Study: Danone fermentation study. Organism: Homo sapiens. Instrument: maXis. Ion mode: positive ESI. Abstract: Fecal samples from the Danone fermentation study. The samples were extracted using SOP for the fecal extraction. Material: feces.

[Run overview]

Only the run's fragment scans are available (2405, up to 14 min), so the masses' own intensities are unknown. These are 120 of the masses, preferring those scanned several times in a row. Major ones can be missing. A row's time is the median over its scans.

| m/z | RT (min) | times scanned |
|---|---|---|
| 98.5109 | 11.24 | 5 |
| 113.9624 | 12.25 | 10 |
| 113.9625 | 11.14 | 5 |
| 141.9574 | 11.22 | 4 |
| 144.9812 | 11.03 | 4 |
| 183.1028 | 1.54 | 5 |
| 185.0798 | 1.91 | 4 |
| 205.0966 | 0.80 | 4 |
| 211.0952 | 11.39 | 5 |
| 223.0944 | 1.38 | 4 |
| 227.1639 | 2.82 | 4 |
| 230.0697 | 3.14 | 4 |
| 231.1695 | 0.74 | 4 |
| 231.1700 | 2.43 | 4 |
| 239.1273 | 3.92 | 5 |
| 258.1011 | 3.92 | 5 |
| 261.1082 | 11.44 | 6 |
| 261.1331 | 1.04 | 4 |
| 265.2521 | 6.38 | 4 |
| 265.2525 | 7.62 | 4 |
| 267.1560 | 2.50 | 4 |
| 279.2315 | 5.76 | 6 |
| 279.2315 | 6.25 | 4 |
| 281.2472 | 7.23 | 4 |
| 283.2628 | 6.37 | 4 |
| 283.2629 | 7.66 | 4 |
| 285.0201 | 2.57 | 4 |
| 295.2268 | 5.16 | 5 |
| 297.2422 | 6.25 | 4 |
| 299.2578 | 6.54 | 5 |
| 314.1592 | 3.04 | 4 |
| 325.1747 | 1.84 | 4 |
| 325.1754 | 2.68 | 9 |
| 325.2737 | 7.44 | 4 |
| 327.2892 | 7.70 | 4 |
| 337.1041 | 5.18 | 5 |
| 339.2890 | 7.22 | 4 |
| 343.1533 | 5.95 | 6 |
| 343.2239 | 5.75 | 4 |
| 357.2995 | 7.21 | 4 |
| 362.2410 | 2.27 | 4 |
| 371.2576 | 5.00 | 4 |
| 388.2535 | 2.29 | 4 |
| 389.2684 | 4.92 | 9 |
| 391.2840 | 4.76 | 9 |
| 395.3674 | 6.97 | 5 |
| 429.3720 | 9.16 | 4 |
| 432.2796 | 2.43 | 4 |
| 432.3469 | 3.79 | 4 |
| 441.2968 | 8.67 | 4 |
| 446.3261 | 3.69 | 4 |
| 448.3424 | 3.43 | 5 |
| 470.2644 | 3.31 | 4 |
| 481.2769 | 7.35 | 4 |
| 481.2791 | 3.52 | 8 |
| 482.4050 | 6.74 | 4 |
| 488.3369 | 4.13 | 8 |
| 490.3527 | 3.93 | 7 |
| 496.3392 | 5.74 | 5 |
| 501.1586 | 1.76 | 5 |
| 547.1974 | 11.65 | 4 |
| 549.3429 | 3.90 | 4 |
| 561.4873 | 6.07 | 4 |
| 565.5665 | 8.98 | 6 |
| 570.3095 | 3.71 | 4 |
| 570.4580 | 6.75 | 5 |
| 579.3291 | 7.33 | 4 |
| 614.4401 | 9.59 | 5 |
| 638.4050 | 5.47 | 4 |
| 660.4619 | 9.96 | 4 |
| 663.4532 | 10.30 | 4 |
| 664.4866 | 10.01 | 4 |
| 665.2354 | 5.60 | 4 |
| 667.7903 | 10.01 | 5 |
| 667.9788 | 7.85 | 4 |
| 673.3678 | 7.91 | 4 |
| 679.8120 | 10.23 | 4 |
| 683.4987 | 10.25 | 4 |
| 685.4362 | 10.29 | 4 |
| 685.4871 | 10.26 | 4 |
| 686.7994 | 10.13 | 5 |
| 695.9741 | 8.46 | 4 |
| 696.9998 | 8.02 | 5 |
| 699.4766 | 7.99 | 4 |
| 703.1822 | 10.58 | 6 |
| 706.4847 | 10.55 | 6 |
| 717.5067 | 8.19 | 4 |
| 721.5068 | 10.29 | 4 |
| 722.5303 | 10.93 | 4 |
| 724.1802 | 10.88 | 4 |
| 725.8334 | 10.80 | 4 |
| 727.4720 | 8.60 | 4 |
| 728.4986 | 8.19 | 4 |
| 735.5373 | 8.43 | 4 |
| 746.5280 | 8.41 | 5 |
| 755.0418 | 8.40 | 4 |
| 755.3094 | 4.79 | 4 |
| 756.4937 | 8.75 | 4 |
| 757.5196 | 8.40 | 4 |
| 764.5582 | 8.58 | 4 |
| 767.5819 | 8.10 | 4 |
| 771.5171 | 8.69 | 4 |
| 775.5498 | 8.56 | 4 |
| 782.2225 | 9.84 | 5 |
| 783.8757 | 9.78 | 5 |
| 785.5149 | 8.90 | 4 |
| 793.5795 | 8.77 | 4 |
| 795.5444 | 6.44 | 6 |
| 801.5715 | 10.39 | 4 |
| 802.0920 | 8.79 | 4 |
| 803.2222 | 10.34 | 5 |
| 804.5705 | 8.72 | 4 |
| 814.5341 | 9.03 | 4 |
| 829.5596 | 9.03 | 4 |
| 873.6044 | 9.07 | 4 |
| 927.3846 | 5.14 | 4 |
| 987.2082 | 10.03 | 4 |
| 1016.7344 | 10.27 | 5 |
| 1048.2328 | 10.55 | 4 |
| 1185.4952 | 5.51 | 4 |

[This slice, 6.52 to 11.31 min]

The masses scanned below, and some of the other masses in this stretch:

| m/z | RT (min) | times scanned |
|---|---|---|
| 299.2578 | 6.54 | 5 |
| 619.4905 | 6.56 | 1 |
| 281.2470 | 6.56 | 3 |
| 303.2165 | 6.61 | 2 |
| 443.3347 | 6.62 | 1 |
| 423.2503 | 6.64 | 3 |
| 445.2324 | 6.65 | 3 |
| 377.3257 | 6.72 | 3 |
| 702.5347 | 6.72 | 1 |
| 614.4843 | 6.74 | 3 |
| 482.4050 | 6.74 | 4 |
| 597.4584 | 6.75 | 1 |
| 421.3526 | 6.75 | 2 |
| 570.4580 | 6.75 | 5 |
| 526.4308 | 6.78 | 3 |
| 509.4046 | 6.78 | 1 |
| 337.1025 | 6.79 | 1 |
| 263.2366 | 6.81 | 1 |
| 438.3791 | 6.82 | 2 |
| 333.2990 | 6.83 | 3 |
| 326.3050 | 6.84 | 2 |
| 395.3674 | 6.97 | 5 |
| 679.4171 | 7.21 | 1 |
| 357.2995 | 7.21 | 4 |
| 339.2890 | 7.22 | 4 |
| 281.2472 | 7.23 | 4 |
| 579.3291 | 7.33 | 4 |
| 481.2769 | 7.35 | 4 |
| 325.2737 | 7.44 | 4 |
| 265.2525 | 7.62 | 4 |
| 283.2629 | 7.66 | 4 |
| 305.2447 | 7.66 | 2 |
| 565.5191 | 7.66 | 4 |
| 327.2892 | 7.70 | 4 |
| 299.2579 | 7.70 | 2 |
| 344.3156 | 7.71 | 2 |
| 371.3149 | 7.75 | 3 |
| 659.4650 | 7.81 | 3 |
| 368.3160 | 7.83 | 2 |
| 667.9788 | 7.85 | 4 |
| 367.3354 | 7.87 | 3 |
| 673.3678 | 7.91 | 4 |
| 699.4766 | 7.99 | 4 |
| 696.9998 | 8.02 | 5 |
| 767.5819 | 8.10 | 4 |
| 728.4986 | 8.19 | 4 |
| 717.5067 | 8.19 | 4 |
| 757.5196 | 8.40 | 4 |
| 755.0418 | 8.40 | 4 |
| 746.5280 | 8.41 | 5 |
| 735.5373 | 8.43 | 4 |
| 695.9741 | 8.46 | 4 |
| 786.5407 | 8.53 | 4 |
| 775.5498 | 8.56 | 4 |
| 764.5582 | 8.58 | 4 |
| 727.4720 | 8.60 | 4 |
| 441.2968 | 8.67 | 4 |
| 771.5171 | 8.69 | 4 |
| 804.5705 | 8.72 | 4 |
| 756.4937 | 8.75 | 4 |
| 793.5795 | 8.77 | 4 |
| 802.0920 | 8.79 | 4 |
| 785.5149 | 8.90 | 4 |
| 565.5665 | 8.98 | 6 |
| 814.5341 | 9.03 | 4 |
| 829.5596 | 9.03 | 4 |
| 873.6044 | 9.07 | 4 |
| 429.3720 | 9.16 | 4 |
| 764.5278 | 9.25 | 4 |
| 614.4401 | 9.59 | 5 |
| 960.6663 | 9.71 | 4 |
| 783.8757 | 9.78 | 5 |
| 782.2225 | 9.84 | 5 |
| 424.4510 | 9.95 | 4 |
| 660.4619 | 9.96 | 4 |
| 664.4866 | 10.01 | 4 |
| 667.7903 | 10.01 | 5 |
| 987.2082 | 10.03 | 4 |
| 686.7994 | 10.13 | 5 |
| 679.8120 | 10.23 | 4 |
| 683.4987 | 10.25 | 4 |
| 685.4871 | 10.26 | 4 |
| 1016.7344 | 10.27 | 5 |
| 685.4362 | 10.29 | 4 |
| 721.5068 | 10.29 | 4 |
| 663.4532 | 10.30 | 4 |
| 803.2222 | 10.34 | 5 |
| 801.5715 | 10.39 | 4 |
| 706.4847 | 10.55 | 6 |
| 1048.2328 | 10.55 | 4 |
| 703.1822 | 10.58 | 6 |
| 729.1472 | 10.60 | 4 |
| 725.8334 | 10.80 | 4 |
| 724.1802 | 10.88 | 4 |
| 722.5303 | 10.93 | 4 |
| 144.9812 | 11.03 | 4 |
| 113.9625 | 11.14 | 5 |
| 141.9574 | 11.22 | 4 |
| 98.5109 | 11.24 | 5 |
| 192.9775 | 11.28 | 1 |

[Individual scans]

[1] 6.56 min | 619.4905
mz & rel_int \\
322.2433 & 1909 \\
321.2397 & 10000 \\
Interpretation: Best ion formula, uncertain: C36H68NaO6+. Estimated probability 0.82.
Assigned peaks: m/z 321.2397 C18H34NaO3+

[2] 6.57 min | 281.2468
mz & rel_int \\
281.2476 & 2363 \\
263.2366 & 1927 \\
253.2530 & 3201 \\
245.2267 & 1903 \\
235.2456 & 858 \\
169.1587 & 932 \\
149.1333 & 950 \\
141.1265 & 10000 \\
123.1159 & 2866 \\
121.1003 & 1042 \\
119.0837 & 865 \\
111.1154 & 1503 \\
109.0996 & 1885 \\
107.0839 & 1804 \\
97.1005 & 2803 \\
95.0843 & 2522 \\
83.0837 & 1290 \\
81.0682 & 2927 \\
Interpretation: The ion is C18H33O2+. A better scan would help confirm this. Estimated probability 0.97.
Assigned peaks: m/z 281.2476 C18H33O2+ precursor; m/z 263.2366 C18H31O+ (loss of H2O); m/z 169.1587 C11H21O+; m/z 141.1265 C9H17O+; m/z 123.1159 C9H15+; m/z 121.1003 C9H13+; m/z 111.1154 C8H15+; m/z 97.1005 C7H13+; m/z 95.0843 C7H11+

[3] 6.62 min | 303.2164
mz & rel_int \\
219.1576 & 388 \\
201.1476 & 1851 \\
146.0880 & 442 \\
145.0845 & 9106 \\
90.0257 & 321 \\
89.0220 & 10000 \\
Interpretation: Likely dibutyl 2-butoxybutanedioate, CCCCOC(=O)CC(OCCCC)C(=O)OCCCC (C16H30O5, [M+H]+). Estimated probability 0.72.
Assigned peaks: m/z 201.1476 C11H21O3+; m/z 145.0845 C7H13O3+; m/z 89.0220 C3H5O3+
Candidates for C16H30O5 [M+H]+, with the chance of each: dibutyl 2-butoxybutanedioate, CCCCOC(=O)CC(OCCCC)C(=O)OCCCC, p=0.72; bis(2-methylpropyl) 2-(2-methylpropoxy)butanedioate, CC(C)COC(=O)CC(OCC(C)C)C(=O)OCC(C)C, p=0.03; something else, p=0.25

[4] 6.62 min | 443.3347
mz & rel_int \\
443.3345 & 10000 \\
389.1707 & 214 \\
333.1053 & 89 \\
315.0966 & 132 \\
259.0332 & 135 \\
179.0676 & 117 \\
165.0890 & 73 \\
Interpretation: Best ion formula, uncertain: C23H48NaO6+. Another ion of the same compound would help confirm this.

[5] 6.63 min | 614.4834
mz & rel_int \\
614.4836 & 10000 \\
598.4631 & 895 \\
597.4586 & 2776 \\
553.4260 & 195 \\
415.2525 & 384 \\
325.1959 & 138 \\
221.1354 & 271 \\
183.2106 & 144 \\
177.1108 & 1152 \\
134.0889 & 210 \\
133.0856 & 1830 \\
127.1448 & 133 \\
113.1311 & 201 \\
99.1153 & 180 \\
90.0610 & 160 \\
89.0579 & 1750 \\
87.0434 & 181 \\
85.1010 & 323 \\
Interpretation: Best ion formula, uncertain: C31H68NO10+. A better scan would help confirm this.

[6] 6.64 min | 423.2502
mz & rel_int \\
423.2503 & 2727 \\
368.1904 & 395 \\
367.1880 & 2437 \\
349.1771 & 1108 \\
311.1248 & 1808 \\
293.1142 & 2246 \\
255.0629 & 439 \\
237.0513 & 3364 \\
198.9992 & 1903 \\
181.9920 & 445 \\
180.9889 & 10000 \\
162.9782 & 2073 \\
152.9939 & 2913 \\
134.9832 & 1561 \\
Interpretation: Likely dibutyl 2-dibutoxyphosphorylbutanedioate, CCCCOC(=O)CC(C(=O)OCCCC)P(=O)(OCCCC)OCCCC (C20H39O7P, [M+H]+). Estimated probability 0.76.
Assigned peaks: m/z 423.2503 C20H40O7P+ precursor; m/z 349.1771 C16H30O6P+ (loss of C4H10O); m/z 311.1248 C12H24O7P+; m/z 293.1142 C12H22O6P+; m/z 237.0513 C8H14O6P+; m/z 198.9992 C4H8O7P+; m/z 180.9889 C4H6O6P+; m/z 162.9782 C4H4O5P+; m/z 152.9939 C3H6O5P+; m/z 134.9832 C3H4O4P+
Candidates for C20H39O7P [M+H]+, with the chance of each: dibutyl 2-dibutoxyphosphorylbutanedioate, CCCCOC(=O)CC(C(=O)OCCCC)P(=O)(OCCCC)OCCCC, p=0.76; something else, p=0.24

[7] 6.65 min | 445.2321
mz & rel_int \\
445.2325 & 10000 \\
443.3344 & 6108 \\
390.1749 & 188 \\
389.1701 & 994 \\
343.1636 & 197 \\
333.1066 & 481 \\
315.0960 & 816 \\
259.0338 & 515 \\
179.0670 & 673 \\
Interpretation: Comes out with scan 6, and the two masses fit one molecule, C20H39O7P, as [M+H]+ there and [M+Na]+ here. That would make the ion C20H39NaO7P+.

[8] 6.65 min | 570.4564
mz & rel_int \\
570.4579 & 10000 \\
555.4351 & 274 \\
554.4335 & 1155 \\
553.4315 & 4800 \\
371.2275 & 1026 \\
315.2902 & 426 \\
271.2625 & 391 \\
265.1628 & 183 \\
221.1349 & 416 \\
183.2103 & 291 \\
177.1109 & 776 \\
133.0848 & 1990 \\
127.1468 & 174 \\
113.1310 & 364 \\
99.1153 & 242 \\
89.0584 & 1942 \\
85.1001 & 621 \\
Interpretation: Best ion formula, uncertain: C29H64NO9+. Another ion of the same compound would help confirm this.

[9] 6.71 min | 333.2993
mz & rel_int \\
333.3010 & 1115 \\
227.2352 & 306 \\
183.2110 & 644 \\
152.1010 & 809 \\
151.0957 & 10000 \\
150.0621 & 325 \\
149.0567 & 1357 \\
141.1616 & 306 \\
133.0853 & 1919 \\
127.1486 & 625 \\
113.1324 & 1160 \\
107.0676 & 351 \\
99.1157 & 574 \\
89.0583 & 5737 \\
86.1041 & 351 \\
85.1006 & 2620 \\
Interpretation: C19H41O4+; most likely C19H40O4 as [M+H]+. No structure assigned. A better scan would help confirm this. Estimated probability 0.91.
Assigned peaks: m/z 333.3010 C19H41O4+ precursor; m/z 151.0957 C6H15O4+; m/z 113.1324 C8H17+; m/z 99.1157 C7H15+; m/z 85.1006 C6H13+
Candidates for C19H40O4 [M+H]+, with the chance of each: 2-[2-(2-tridecoxyethoxy)ethoxy]ethanol, CCCCCCCCCCCCCOCCOCCOCCO, p=0.46; 2-[2-[2-(11-methyldodecoxy)ethoxy]ethoxy]ethanol, CC(C)CCCCCCCCCCOCCOCCOCCO, p=0.04; something else, p=0.50

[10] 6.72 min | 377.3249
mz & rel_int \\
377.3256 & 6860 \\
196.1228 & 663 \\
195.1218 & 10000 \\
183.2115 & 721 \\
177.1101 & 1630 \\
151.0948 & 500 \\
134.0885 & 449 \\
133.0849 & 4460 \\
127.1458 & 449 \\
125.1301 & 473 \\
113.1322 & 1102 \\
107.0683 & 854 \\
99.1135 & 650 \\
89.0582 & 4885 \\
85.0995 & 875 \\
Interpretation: Best ion formula, uncertain: C21H45O5+. Another ion of the same compound would help confirm this. Estimated probability 0.65.
Assigned peaks: m/z 377.3256 C21H45O5+ precursor; m/z 195.1218 C8H19O5+; m/z 151.0948 C6H15O4+; m/z 113.1322 C8H17+

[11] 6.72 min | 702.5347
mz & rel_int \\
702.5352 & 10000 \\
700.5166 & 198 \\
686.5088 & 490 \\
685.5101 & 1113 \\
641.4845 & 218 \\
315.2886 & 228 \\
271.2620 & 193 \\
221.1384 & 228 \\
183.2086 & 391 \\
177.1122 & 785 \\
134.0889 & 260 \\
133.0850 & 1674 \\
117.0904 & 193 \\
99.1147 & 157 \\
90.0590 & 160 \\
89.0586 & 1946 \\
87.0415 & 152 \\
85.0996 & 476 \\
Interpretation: Tentatively CCCCCCCCCCCCCOCCOCCOCCOCCOCCOCCOCCOCCOCCOCCOCCO or a related isomer (C35H72O12, [M+NH4]+). Estimated probability 0.51. Class: Organooxygen compounds.
Assigned peaks: m/z 702.5352 C35H76NO12+ precursor; m/z 315.2886 C19H39O3+; m/z 271.2620 C17H35O2+; m/z 177.1122 C8H17O4+; m/z 133.0850 C6H13O3+; m/z 117.0904 C6H13O2+; m/z 89.0586 C4H9O2+
Candidates for C35H72O12 [M+NH4]+, with the chance of each: CCCCCCCCCCCCCOCCOCCOCCOCCOCCOCCOCCOCCOCCOCCOCCO, p=0.41; CC(C)CCCCCCCCCCOCCOCCOCCOCCOCCOCCOCCOCCOCCOCCOCCO, p=0.07; something else, p=0.52

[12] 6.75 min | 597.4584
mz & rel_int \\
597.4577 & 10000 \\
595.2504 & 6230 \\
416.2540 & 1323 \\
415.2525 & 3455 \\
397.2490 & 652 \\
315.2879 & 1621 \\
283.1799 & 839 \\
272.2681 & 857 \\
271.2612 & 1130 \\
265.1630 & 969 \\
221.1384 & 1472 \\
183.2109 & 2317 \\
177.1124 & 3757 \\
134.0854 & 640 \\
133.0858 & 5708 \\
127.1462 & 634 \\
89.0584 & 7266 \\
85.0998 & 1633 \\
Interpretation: C31H65O10+; most likely C31H64O10 as [M+H]+. No structure assigned. Estimated probability 0.81.
Assigned peaks: m/z 597.4577 C31H65O10+ precursor; m/z 415.2525 C18H39O10+; m/z 315.2879 C19H39O3+; m/z 271.2612 C17H35O2+; m/z 265.1630 C12H25O6+; m/z 221.1384 C10H21O5+; m/z 133.0858 C6H13O3+; m/z 89.0584 C4H9O2+
Candidates for C31H64O10 [M+H]+, with the chance of each: CCCCCCCCCCCCCOCCOCCOCCOCCOCCOCCOCCOCCOCCO, p=0.35; CCCCCCCCCCC(C)COCCOCCOCCOCCOCCOCCOCCOCCOCCO, p=0.04; CC(C)CCCCCCCCCCOCCOCCOCCOCCOCCOCCOCCOCCOCCO, p=0.04; CCCCCCCC(CCCCC)OCCOCCOCCOCCOCCOCCOCCOCCOCCO, p=0.03; something else, p=0.54

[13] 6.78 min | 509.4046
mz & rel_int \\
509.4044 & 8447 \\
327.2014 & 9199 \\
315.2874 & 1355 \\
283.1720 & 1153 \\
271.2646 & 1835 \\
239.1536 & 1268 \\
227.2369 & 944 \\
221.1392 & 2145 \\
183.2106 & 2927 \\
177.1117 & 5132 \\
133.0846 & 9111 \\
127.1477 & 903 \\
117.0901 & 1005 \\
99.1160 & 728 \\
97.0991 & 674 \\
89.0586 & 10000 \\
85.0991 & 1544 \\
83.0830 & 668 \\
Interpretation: C27H57O8+; most likely C27H56O8 as [M+H]+. No structure assigned. Estimated probability 0.88.
Assigned peaks: m/z 509.4044 C27H57O8+ precursor; m/z 315.2874 C19H39O3+; m/z 227.2369 C15H31O+; m/z 183.2106 C13H27+; m/z 127.1477 C9H19+; m/z 117.0901 C6H13O2+; m/z 99.1160 C7H15+
Candidates for C27H56O8 [M+H]+, with the chance of each: CCCCCCCCCCCCCOCCOCCOCCOCCOCCOCCOCCO, p=0.27; CC(C)CCCCCCCCCCOCCOCCOCCOCCOCCOCCOCCO, p=0.11; something else, p=0.62

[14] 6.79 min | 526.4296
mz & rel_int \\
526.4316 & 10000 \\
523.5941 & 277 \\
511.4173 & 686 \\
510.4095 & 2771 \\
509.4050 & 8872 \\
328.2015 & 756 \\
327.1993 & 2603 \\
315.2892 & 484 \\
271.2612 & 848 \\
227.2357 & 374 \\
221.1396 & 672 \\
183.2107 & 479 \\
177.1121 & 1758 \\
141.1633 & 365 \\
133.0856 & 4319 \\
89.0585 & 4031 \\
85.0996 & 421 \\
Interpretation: Elutes with scan 13, and together they fit one molecule, C27H56O8, as [M+H]+ there and [M+NH4]+ here. So this ion is probably C27H60NO8+.
Assigned peaks: m/z 526.4316 C27H60NO8+ precursor; m/z 327.1993 C14H31O8+; m/z 271.2612 C17H35O2+; m/z 227.2357 C15H31O+; m/z 183.2107 C13H27+; m/z 141.1633 C10H21+
Candidates for C27H56O8 [M+NH4]+, with the chance of each: CCCCCCCCCCCCCOCCOCCOCCOCCOCCOCCOCCO, p=0.23; CC(C)CCCCCCCCCCOCCOCCOCCOCCOCCOCCOCCO, p=0.16; something else, p=0.61

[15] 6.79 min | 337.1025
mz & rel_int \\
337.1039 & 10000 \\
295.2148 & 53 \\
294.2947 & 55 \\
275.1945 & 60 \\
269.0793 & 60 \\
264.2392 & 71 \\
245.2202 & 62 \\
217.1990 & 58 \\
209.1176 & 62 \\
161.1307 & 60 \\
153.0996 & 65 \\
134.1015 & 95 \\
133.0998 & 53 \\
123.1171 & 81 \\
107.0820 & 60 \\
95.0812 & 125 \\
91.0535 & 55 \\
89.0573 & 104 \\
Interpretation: Best ion formula, uncertain: C18H18NaO5+. A better scan would help confirm this.

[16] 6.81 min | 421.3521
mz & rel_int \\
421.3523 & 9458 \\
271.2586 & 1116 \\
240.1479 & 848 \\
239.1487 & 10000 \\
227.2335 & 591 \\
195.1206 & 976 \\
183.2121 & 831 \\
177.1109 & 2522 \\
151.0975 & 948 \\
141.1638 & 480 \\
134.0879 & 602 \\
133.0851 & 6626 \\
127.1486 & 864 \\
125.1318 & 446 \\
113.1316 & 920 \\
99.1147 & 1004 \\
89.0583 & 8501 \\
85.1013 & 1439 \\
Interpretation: By mass alone: 151.0975 C7H11N4+, 133.0851 C6H13O3+, 113.1316 C8H17+, 85.1013 C6H13+.

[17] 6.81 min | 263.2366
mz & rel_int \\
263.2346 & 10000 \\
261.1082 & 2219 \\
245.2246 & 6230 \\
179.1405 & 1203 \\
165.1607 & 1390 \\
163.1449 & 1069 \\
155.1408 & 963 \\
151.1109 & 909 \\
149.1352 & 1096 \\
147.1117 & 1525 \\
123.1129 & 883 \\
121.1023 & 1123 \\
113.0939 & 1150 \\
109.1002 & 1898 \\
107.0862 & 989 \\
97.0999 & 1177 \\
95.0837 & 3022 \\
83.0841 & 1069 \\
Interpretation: Mass differences fit H2O to 245.2246. By mass alone: 151.1109 C10H15O+, 109.1002 C8H13+.

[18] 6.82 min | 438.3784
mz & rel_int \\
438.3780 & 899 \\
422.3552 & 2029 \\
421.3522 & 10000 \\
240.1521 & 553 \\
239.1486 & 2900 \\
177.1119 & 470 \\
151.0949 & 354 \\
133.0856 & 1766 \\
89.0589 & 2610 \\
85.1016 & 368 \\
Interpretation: C23H52NO6+; most likely C23H48O6 as [M+NH4]+. No structure assigned.

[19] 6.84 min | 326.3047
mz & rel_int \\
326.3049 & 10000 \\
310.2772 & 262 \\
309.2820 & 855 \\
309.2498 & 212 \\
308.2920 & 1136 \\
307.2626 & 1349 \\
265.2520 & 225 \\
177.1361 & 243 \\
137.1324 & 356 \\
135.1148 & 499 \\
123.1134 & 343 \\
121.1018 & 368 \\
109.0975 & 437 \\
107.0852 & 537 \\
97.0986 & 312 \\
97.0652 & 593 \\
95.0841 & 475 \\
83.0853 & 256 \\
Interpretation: The ion is C20H40NO2+.

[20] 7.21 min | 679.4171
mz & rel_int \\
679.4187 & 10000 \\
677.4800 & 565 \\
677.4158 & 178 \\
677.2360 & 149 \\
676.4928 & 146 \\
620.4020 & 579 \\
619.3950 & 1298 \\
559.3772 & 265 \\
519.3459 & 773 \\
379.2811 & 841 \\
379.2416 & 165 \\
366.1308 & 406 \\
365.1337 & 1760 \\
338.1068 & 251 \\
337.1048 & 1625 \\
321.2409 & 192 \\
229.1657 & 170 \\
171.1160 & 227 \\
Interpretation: Best ion formula, uncertain: C39H60NaO8+. Estimated probability 0.80.
Assigned peaks: m/z 679.4187 C39H60NaO8+ precursor; m/z 619.3950 C37H56NaO6+ (loss of C2H4O2); m/z 559.3772 C37H51O4+; m/z 519.3459 C34H47O4+; m/z 365.1337 C20H22NaO5+; m/z 337.1048 C20H17O5+; m/z 321.2409 C20H33O3+; m/z 171.1160 C13H15+

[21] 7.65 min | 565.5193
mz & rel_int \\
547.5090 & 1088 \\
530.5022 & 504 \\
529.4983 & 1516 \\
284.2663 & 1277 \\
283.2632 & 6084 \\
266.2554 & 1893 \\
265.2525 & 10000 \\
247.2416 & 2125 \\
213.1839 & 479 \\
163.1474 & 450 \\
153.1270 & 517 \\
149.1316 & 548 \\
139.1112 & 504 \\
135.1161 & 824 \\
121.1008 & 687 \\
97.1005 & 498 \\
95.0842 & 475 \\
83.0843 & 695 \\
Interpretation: The ion is C36H69O4+.

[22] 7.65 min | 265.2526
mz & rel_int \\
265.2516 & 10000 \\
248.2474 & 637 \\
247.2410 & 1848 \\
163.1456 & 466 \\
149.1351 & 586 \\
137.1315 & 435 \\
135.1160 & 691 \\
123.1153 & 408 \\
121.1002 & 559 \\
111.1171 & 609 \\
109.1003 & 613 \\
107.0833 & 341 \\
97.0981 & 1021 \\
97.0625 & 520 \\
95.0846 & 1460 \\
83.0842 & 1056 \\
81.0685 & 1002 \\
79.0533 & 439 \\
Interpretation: The ion is C18H33O+. A better scan would help confirm this. Estimated probability 0.98.
Assigned peaks: m/z 265.2516 C18H33O+ precursor; m/z 247.2410 C18H31+ (loss of H2O); m/z 137.1315 C10H17+; m/z 135.1160 C10H15+; m/z 123.1153 C9H15+; m/z 121.1002 C9H13+; m/z 111.1171 C8H15+; m/z 109.1003 C8H13+; m/z 95.0846 C7H11+; m/z 83.0842 C6H11+; m/z 79.0533 C6H7+

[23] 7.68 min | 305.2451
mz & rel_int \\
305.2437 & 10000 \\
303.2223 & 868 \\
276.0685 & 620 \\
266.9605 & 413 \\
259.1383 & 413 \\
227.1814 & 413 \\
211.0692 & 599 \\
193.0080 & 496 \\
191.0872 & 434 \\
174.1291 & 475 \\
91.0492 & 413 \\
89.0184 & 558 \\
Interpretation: The ion is C18H34NaO2+. Another ion of the same compound would help confirm this.

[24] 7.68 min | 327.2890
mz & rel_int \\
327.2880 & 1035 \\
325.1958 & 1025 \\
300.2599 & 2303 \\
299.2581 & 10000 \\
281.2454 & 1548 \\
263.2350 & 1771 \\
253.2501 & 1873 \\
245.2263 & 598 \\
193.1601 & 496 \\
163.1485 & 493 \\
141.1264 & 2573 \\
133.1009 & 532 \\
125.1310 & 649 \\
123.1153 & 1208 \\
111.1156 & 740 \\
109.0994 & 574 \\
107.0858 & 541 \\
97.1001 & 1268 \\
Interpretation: C20H39O3+; most likely C20H38O3 as [M+H]+. No structure assigned.

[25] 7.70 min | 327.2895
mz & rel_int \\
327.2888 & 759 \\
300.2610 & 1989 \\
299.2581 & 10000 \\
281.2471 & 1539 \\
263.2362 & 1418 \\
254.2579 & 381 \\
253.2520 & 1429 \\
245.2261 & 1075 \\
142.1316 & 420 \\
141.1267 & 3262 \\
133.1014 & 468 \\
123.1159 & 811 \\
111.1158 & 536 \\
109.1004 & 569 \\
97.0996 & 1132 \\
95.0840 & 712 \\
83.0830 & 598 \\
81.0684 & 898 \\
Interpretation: C20H39O3+; most likely C20H38O3 as [M+H]+. No structure assigned.

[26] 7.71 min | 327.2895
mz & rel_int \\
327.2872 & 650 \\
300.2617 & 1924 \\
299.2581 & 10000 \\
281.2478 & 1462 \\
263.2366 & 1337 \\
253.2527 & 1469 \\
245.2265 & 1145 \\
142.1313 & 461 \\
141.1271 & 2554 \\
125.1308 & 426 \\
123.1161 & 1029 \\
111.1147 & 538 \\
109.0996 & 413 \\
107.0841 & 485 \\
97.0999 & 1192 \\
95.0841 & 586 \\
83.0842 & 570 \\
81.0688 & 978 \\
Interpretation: Best ion formula, uncertain: C20H39O3+. A better scan would help confirm this.

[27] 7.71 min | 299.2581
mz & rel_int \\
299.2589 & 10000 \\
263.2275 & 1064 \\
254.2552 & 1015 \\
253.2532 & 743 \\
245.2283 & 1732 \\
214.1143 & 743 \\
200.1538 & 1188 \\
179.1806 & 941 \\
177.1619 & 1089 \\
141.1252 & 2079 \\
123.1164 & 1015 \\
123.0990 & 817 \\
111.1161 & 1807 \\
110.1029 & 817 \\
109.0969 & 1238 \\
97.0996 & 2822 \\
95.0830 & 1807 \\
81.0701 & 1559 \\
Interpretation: By mass alone: 123.1164 C9H15+, 111.1161 C8H15+, 81.0701 C6H9+.

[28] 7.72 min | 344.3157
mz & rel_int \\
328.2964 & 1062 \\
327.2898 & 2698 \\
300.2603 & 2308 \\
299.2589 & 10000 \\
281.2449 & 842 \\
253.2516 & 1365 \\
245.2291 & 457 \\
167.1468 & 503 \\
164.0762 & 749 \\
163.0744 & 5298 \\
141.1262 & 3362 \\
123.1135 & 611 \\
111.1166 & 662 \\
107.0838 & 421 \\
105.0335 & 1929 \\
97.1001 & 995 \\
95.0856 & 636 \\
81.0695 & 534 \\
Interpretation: Elutes with scan 24, and together they fit one molecule, C20H38O3, as [M+H]+ there and [M+NH4]+ here. The ion is then C20H42NO3+.

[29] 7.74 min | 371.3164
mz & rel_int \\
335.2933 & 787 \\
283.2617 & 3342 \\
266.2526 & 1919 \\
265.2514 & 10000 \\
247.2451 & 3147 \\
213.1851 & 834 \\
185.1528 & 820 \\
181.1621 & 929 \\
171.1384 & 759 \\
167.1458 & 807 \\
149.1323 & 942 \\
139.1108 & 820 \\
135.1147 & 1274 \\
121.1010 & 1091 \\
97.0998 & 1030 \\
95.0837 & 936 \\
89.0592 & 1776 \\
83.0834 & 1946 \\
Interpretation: Best ion formula, uncertain: C22H43O4+. A better scan would help confirm this. Estimated probability 0.90.
Assigned peaks: m/z 335.2933 C22H39O2+ (loss of 2 H2O); m/z 283.2617 C18H35O2+ (loss of C4H8O2); m/z 265.2514 C18H33O+; m/z 185.1528 C11H21O2+; m/z 149.1323 C11H17+; m/z 139.1108 C9H15O+; m/z 121.1010 C9H13+; m/z 97.0998 C7H13+

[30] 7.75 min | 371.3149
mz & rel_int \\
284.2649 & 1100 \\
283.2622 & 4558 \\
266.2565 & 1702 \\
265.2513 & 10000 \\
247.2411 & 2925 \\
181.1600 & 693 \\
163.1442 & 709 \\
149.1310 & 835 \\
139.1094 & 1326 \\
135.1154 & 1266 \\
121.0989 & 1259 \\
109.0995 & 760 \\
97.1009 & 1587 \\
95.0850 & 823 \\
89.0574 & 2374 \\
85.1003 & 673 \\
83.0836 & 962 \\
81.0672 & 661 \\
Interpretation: The ion is C22H43O4+. A better scan would help confirm this. Estimated probability 0.96.
Assigned peaks: m/z 283.2622 C18H35O2+ (loss of C4H8O2); m/z 265.2513 C18H33O+; m/z 149.1310 C11H17+; m/z 135.1154 C10H15+; m/z 97.1009 C7H13+; m/z 95.0850 C7H11+; m/z 85.1003 C6H13+

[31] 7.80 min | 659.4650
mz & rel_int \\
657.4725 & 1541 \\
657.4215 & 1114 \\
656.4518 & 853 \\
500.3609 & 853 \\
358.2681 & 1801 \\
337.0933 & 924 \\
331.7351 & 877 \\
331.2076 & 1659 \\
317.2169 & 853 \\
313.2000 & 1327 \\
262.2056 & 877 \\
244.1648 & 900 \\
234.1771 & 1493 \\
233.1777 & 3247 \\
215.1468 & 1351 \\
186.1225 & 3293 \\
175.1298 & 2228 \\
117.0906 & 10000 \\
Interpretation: By mass alone: 117.0906 C6H13O2+.

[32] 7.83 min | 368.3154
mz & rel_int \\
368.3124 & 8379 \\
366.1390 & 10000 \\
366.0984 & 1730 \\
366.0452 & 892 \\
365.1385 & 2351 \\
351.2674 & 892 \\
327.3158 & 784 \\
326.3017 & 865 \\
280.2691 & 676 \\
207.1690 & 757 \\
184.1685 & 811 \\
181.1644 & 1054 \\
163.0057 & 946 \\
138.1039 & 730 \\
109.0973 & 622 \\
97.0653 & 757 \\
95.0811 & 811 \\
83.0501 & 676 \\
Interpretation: Best ion formula, uncertain: C22H42NO3+.

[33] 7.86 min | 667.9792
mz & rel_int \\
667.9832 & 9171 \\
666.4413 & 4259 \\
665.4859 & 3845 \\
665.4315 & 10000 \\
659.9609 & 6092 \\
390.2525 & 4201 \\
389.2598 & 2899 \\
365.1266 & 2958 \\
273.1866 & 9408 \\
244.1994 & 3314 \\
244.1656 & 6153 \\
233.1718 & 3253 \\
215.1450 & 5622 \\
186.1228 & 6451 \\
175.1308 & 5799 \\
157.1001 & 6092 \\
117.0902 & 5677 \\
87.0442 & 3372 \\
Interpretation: By mass alone: 157.1001 C12H13+, 117.0902 C6H13O2+, 87.0442 C4H7O2+.

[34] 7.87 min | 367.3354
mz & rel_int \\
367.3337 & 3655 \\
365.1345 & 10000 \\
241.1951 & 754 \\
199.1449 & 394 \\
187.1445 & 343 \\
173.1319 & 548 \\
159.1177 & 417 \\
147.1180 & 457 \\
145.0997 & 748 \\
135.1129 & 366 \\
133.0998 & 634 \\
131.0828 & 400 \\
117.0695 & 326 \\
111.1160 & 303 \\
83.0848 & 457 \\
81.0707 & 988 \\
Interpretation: The ion is C27H43+. A better scan would help confirm this. Some main peaks are unassigned, so the spectrum may be mixed.

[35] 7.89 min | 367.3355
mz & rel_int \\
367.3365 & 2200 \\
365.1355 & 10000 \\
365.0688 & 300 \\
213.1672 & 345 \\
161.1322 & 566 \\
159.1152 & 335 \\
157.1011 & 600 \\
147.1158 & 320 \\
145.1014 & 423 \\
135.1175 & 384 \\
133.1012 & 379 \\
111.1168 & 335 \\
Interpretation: The ion is C27H43+. A better scan would help confirm this. Some main peaks are unassigned, so the spectrum may be mixed.

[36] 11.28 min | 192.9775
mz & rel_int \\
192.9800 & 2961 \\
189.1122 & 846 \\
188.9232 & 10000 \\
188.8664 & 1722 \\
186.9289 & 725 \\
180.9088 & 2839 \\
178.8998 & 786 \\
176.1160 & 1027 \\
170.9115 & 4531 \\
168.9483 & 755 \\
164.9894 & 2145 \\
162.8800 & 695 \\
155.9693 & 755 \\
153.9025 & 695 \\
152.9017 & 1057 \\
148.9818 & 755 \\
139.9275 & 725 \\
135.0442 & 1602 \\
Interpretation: Likely inorganic or metal-containing ion. Estimated probability 0.65.

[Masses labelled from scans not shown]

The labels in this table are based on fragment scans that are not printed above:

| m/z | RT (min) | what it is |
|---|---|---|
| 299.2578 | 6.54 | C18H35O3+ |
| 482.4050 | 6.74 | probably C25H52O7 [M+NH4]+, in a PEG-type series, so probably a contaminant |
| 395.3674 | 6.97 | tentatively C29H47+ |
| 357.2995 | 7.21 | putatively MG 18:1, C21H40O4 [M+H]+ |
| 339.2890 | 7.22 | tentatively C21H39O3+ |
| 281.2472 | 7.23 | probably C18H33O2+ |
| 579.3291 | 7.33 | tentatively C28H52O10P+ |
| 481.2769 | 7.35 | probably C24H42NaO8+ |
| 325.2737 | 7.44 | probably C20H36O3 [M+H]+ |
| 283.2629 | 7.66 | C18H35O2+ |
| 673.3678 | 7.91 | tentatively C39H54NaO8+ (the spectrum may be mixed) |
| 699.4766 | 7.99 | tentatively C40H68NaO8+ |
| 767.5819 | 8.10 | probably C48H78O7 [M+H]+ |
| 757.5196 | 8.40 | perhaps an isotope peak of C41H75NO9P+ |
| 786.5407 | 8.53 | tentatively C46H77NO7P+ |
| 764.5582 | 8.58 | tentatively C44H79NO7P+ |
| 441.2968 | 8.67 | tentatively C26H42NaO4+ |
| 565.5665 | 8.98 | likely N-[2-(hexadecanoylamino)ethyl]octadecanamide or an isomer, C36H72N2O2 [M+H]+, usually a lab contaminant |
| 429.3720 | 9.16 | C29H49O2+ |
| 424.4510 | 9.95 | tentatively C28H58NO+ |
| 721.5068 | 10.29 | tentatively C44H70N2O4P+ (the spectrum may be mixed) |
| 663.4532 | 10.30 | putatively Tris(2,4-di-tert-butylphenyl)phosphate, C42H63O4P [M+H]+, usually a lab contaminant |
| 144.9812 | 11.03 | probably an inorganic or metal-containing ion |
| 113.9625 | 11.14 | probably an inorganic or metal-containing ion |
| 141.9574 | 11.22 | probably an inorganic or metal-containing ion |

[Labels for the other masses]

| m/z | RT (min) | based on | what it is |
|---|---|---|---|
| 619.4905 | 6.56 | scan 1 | tentatively C36H68NaO6+ |
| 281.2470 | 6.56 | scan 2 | probably C18H33O2+ |
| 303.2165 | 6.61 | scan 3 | likely dibutyl 2-butoxybutanedioate, C16H30O5 [M+H]+, usually a lab contaminant |
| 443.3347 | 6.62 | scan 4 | tentatively C23H48NaO6+ |
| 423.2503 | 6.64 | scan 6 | likely dibutyl 2-dibutoxyphosphorylbutanedioate, C20H39O7P [M+H]+, usually a lab contaminant |
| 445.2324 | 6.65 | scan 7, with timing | probably [M+Na]+ of the molecule that gives 423.2503 (likely dibutyl 2-dibutoxyphosphorylbutanedioate), usually a lab contaminant |
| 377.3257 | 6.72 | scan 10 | tentatively C21H45O5+, in a PEG-type series, so probably a contaminant |
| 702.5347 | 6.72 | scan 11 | tentatively CCCCCCCCCCCCCOCCOCCOCCOCCOCCOCCOCCOCCOCCOCCOCCO or an isomer, C35H72O12 [M+NH4]+, usually a lab contaminant |
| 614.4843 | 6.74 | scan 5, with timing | probably [M+NH4]+ of the molecule that gives 597.4584 (C31H64O10), in a PEG-type series, so probably a contaminant |
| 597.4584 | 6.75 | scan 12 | probably C31H64O10 [M+H]+, in a PEG-type series, so probably a contaminant |
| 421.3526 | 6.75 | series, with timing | probably [M+H]+ of the molecule that gives 438.3791 (C23H48O6), in a PEG-type series, so probably a contaminant |
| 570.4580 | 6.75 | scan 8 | tentatively C29H64NO9+, in a PEG-type series, so probably a contaminant |
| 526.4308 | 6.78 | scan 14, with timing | probably [M+NH4]+ of the molecule that gives 509.4046 (C27H56O8), in a PEG-type series, so probably a contaminant |
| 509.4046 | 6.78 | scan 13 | probably C27H56O8 [M+H]+, in a PEG-type series, so probably a contaminant |
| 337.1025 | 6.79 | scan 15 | tentatively C18H18NaO5+ |
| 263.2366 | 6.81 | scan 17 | no label |
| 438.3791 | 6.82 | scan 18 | probably C23H48O6 [M+NH4]+, in a PEG-type series, so probably a contaminant |
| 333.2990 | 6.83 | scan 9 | probably C19H40O4 [M+H]+, in a PEG-type series, so probably a contaminant |
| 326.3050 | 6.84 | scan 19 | probably C20H40NO2+ |
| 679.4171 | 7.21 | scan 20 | tentatively C39H60NaO8+ |
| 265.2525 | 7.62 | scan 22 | probably C18H33O+ |
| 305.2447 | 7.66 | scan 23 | probably C18H34NaO2+ |
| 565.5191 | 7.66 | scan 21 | probably C36H69O4+ |
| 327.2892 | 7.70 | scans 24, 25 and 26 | probably C20H38O3 [M+H]+ |
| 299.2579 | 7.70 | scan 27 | no label |
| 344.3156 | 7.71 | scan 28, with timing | probably [M+NH4]+ of the molecule that gives 327.2892 (C20H38O3) |
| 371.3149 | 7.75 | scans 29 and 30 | tentatively C22H43O4+ |
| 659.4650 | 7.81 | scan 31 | no label |
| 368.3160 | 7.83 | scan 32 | tentatively C22H42NO3+ |
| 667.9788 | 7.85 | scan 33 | no label |
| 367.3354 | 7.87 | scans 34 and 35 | probably C27H43+ (the spectrum may be mixed) |
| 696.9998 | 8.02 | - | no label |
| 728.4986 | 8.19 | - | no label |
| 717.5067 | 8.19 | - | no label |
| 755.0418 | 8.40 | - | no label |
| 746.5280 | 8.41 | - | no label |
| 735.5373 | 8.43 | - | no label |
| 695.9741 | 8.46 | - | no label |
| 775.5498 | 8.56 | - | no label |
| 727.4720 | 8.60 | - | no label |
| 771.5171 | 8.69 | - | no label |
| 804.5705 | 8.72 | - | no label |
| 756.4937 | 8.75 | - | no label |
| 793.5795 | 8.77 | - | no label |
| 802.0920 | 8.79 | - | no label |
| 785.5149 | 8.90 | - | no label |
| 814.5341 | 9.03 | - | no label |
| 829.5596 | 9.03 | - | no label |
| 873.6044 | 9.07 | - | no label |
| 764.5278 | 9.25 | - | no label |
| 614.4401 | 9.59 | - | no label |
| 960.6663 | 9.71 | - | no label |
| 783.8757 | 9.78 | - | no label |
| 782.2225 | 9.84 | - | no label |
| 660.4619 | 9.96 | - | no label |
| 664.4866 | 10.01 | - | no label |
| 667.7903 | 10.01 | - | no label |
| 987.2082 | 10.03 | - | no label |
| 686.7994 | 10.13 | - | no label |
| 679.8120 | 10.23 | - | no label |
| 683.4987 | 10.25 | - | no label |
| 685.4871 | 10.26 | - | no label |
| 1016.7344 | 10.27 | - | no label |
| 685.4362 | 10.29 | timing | probably [M+Na]+ of the molecule that gives 663.4532 (putatively Tris(2,4-di-tert-butylphenyl)phosphate), usually a lab contaminant |
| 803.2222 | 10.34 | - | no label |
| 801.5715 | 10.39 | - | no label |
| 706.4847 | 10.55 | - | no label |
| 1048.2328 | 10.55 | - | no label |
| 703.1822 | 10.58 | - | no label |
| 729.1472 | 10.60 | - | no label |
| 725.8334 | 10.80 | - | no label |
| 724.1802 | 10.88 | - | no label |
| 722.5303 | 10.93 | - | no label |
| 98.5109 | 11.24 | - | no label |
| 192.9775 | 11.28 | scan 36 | probably an inorganic or metal-containing ion |

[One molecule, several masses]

- At 6.64 min, 2 masses probably come from one molecule, likely dibutyl 2-dibutoxyphosphorylbutanedioate (C20H39O7P), usually a lab contaminant: 423.2503 [M+H]+ and 445.2324 [M+Na]+.
- At 6.75 min, 2 masses probably come from one molecule, C31H64O10, in a PEG-type series, so probably a contaminant: 597.4584 [M+H]+ and 614.4843 [M+NH4]+.
- At 6.78 min, 2 masses probably come from one molecule, C27H56O8, in a PEG-type series, so probably a contaminant: 509.4046 [M+H]+ and 526.4308 [M+NH4]+.
- At 6.82 min, 2 masses probably come from one molecule, C23H48O6, in a PEG-type series, so probably a contaminant: 438.3791 [M+NH4]+ and 421.3526 [M+H]+.
- At 7.70 min, 2 masses probably come from one molecule, C20H38O3: 327.2892 [M+H]+ and 344.3156 [M+NH4]+.
- At 10.30 min, 2 masses probably come from one molecule, putatively Tris(2,4-di-tert-butylphenyl)phosphate (C42H63O4P), usually a lab contaminant: 663.4532 [M+H]+ and 685.4362 [M+Na]+.